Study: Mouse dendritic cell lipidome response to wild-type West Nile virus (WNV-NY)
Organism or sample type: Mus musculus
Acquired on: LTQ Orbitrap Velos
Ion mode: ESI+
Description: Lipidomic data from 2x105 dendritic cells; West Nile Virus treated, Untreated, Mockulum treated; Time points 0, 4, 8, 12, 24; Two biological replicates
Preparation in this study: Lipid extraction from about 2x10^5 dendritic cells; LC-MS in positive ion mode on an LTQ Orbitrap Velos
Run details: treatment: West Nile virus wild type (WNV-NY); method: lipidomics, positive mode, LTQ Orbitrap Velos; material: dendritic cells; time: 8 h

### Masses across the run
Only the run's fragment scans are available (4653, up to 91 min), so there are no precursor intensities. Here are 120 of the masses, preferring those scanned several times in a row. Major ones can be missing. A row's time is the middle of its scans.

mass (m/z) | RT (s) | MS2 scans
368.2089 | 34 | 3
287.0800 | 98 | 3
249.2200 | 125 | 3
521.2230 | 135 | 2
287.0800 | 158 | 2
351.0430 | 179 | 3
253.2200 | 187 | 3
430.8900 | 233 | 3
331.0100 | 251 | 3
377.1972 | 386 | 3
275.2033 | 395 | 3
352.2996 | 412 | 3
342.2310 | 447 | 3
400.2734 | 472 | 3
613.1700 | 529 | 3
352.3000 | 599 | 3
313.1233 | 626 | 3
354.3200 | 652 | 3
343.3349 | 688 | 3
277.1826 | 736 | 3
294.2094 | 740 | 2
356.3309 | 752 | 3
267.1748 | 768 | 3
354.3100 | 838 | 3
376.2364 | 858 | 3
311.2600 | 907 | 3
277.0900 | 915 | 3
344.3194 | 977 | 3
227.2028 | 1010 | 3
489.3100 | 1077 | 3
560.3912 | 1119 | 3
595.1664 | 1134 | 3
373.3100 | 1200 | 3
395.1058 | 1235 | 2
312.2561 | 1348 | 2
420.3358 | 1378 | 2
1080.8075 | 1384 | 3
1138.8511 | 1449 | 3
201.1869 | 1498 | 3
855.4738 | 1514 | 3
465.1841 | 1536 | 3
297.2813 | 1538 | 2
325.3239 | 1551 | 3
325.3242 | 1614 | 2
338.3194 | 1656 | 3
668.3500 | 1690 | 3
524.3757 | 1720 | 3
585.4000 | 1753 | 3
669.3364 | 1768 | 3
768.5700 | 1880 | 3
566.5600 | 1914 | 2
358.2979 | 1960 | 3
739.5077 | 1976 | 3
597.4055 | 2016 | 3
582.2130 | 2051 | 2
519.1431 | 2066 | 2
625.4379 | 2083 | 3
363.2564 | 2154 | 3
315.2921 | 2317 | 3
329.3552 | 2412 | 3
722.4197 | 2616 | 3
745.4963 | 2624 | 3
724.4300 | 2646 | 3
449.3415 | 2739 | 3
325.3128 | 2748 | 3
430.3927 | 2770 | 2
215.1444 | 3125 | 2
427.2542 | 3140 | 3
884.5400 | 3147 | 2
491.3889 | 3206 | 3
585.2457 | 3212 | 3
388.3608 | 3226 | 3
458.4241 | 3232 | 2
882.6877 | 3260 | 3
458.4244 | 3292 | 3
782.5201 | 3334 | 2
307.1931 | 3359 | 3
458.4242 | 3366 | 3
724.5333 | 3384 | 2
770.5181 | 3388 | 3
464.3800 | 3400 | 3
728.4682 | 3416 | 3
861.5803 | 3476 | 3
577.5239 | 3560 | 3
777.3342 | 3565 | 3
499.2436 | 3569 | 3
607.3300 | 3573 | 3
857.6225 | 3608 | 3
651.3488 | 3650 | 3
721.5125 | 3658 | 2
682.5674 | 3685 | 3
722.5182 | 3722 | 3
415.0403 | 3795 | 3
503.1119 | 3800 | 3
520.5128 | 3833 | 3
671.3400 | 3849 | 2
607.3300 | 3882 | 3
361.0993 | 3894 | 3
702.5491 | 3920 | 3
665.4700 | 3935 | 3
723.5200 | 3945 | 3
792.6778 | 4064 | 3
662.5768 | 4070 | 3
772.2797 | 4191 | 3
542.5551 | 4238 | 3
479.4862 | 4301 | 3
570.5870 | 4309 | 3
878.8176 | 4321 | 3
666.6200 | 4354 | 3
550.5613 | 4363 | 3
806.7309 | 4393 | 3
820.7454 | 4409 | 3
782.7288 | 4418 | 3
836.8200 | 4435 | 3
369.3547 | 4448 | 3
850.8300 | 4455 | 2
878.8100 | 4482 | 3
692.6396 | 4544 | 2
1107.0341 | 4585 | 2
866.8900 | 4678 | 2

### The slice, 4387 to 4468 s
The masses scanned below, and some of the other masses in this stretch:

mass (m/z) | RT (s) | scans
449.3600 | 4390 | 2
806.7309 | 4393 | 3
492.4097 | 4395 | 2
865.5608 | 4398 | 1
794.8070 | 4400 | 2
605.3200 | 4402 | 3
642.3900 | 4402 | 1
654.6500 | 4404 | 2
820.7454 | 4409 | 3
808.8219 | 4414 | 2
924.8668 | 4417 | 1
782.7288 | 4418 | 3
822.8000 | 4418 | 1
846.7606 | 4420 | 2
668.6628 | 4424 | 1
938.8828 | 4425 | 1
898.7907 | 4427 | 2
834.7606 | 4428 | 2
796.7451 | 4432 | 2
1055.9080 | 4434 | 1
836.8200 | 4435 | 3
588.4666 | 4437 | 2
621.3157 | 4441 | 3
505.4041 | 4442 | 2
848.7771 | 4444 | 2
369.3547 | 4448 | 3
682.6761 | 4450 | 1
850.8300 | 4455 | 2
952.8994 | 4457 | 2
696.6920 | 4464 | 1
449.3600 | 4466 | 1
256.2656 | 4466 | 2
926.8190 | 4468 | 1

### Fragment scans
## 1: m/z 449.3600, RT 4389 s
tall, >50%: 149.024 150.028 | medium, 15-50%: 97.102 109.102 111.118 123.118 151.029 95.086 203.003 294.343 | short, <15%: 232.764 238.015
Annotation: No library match. No formula scored well. By mass alone: 123.118 C9H15+, 111.118 C8H15+, 109.102 C8H13+, 97.102 C7H13+, 95.086 C7H11+.

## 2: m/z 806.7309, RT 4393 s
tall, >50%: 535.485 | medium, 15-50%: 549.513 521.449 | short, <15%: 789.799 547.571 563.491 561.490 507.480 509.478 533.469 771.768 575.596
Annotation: Composition C50H96NO6+; not identified further.

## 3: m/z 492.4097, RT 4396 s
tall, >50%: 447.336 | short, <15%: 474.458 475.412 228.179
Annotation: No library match. Tentative formulas, best first: C30H54NO4+, score 0.54. If right, neutral C30H53NO4, [M+H]+.

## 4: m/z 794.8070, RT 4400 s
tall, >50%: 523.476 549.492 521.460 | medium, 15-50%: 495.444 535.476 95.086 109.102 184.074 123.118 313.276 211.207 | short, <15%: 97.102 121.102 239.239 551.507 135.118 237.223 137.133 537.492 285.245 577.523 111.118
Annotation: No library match. No formula scored well. By mass alone: 137.133 C10H17+, 135.118 C10H15+, 123.118 C9H15+, 121.102 C9H13+, 111.118 C8H15+, 109.102 C8H13+, 97.102 C7H13+, 95.086 C7H11+.

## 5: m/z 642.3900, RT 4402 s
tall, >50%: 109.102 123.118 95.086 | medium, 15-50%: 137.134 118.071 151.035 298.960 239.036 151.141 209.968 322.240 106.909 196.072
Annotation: Ion formula probably C33H56NO11+. Confidence 0.61.
Annotated peaks:
m/z 322.240 C19H32NO3+
m/z 137.134 C10H17+
m/z 123.118 C9H15+
m/z 109.102 C8H13+
m/z 95.086 C7H11+

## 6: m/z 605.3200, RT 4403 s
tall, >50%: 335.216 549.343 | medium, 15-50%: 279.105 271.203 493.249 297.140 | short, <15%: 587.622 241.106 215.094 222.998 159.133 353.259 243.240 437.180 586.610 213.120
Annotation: Composition C33H51O6P2+; not identified further. This scan alone may not settle the call.

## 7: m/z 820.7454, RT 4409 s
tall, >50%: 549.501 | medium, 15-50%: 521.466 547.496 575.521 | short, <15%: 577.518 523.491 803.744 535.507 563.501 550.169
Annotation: Composition C51H98NO6+; not identified further.

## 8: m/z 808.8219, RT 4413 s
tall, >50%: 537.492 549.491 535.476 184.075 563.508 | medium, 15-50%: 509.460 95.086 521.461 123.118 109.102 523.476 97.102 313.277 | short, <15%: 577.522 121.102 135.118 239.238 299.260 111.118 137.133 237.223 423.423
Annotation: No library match. No formula scored well. By mass alone: 137.133 C10H17+, 135.118 C10H15+, 123.118 C9H15+, 121.102 C9H13+, 111.118 C8H15+, 109.102 C8H13+, 97.102 C7H13+, 95.086 C7H11+.

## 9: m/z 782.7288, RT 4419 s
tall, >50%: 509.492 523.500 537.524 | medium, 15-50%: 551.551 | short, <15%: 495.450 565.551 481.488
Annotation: Ion formula probably C48H96NO6+.

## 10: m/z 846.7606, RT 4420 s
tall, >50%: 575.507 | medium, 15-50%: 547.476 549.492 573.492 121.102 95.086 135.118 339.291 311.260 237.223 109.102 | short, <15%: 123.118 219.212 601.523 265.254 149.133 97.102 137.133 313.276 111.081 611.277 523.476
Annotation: triacylglycerol; TG 50:3; C53H96O6; [M+NH4]+.
Annotated peaks:
m/z 601.523 C39H69O4+
m/z 575.507 C37H67O4+
m/z 573.492 C37H65O4+
m/z 549.492 C35H65O4+
m/z 547.476 C35H63O4+
m/z 523.476 C33H63O4+
m/z 339.291 C21H39O3+
m/z 313.276 C19H37O3+
m/z 311.260 C19H35O3+
m/z 265.254 C18H33O+
m/z 237.223 C16H29O+
m/z 219.212 C16H27+
m/z 149.133 C11H17+
m/z 137.133 C10H17+
m/z 135.118 C10H15+
m/z 123.118 C9H15+
m/z 121.102 C9H13+
m/z 111.081 C7H11O+
m/z 109.102 C8H13+
m/z 97.102 C7H13+
m/z 95.086 C7H11+

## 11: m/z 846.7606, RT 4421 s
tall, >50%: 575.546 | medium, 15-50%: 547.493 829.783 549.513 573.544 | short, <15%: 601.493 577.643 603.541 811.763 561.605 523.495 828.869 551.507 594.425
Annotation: Ion formula probably C53H100NO6+.
Annotated peaks:
m/z 603.541 C39H71O4+
m/z 575.546 C38H71O3+

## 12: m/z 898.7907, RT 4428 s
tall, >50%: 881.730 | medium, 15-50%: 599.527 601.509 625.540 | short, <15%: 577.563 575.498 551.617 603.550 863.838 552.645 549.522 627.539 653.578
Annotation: Ion formula probably C57H104NO6+. This scan alone may not settle the call.

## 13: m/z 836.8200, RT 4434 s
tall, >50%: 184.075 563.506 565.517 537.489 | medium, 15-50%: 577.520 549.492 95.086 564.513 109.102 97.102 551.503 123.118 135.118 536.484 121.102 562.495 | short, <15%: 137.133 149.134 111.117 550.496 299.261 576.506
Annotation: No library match. No formula scored well. By mass alone: 149.134 C11H17+, 137.133 C10H17+, 135.118 C10H15+, 123.118 C9H15+, 121.102 C9H13+, 111.117 C8H15+, 109.102 C8H13+, 97.102 C7H13+, 95.086 C7H11+.

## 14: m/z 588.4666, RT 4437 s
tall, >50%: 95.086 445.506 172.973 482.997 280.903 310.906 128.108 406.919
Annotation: Ion formula probably C36H62NO5+. This scan alone may not settle the call.

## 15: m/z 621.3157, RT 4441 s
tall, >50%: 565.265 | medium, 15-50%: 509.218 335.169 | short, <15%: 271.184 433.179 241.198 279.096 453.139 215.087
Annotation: Composition C33H51O7P2+; not identified further. This scan alone may not settle the call.

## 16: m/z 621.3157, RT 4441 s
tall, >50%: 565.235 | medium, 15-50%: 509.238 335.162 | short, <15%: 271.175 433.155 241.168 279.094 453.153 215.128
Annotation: Composition C33H51O7P2+; not identified further. This scan alone may not settle the call.

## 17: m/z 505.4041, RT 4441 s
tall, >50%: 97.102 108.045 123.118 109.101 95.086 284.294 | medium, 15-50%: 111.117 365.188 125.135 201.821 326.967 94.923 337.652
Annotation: Ion formula probably C30H53N2O4+. This scan alone may not settle the call. Confidence 0.82.
Annotated peaks:
m/z 123.118 C9H15+
m/z 111.117 C8H15+
m/z 109.101 C8H13+
m/z 108.045 C6H6NO+
m/z 97.102 C7H13+
m/z 95.086 C7H11+

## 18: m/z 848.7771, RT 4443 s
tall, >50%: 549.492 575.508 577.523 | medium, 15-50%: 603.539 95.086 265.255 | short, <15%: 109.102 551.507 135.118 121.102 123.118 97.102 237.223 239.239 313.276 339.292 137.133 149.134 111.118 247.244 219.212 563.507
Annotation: Level 3: TG 50:2 | C53H98O6 | [M+NH4]+.
Annotated peaks:
m/z 603.539 C39H71O4+
m/z 577.523 C37H69O4+
m/z 575.508 C37H67O4+
m/z 563.507 C36H67O4+
m/z 551.507 C35H67O4+
m/z 549.492 C35H65O4+
m/z 339.292 C21H39O3+
m/z 313.276 C19H37O3+
m/z 265.255 C18H33O+
m/z 247.244 C18H31+
m/z 239.239 C16H31O+
m/z 237.223 C16H29O+
m/z 219.212 C16H27+
m/z 149.134 C11H17+
m/z 137.133 C10H17+
m/z 135.118 C10H15+
m/z 123.118 C9H15+
m/z 121.102 C9H13+
m/z 111.118 C8H15+
m/z 109.102 C8H13+
m/z 97.102 C7H13+
m/z 95.086 C7H11+

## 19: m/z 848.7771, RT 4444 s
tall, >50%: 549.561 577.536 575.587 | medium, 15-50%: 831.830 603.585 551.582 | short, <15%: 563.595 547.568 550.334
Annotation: Composition C53H102NO6+; not identified further. This scan alone may not settle the call.

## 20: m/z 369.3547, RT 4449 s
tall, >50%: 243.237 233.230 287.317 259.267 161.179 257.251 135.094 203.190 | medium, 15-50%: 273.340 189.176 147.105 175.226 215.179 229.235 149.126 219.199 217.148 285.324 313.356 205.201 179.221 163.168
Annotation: Composition C27H45+; not identified further. This scan alone may not settle the call. Much of the strong signal is not assigned to this ion.

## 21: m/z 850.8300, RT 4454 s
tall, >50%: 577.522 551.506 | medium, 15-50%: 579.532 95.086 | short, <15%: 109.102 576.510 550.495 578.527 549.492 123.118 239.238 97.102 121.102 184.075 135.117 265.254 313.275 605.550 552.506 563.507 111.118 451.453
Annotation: Ion formula probably C54H108NO5+. This scan alone may not settle the call.

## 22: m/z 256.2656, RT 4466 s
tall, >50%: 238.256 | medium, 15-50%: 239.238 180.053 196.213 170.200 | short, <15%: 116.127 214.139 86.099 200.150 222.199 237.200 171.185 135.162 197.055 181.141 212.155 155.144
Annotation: Ion formula probably C16H34NO+.

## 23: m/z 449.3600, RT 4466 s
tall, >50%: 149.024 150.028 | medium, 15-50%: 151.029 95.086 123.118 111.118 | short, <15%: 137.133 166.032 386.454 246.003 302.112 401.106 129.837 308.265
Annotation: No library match. No formula scored well. By mass alone: 137.133 C10H17+, 123.118 C9H15+, 111.118 C8H15+, 95.086 C7H11+.

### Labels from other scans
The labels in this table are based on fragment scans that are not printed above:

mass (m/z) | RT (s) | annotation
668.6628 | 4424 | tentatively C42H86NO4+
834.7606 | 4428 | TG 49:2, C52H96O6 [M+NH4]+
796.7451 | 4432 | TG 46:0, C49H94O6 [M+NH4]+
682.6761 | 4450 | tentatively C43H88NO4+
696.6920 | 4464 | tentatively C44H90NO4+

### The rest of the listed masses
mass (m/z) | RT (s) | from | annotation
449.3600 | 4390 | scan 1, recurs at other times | unlabelled (perhaps background, or a peak's tail)
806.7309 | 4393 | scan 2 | probably C50H96NO6+
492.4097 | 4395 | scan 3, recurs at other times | unlabelled (perhaps background, or a peak's tail)
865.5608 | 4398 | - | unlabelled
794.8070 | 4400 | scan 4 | unlabelled
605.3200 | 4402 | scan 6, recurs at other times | probably C33H51O6P2+ (perhaps background, or a peak's tail)
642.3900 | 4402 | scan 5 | tentatively C33H56NO11+
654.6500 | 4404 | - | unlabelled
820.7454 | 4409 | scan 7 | probably C51H98NO6+
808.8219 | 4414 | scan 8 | unlabelled
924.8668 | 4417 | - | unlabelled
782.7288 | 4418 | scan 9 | tentatively C48H96NO6+
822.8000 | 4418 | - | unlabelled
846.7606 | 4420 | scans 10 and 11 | TG 50:3, C53H96O6 [M+NH4]+
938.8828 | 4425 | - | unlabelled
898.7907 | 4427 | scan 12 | tentatively C57H104NO6+
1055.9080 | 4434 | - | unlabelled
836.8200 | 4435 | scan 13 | unlabelled
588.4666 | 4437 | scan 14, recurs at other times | tentatively C36H62NO5+ (perhaps background, or a peak's tail)
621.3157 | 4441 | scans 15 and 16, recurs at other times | probably C33H51O7P2+ (perhaps background, or a peak's tail)
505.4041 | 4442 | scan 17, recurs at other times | tentatively C30H53N2O4+ (perhaps background, or a peak's tail)
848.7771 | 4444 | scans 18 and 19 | TG 50:2, C53H98O6 [M+NH4]+
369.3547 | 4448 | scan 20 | probably C27H45+ (the spectrum may be mixed)
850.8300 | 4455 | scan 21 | tentatively C54H108NO5+
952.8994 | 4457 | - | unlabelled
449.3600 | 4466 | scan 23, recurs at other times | unlabelled (perhaps background, or a peak's tail)
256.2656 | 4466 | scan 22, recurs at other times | tentatively C16H34NO+ (perhaps background, or a peak's tail)
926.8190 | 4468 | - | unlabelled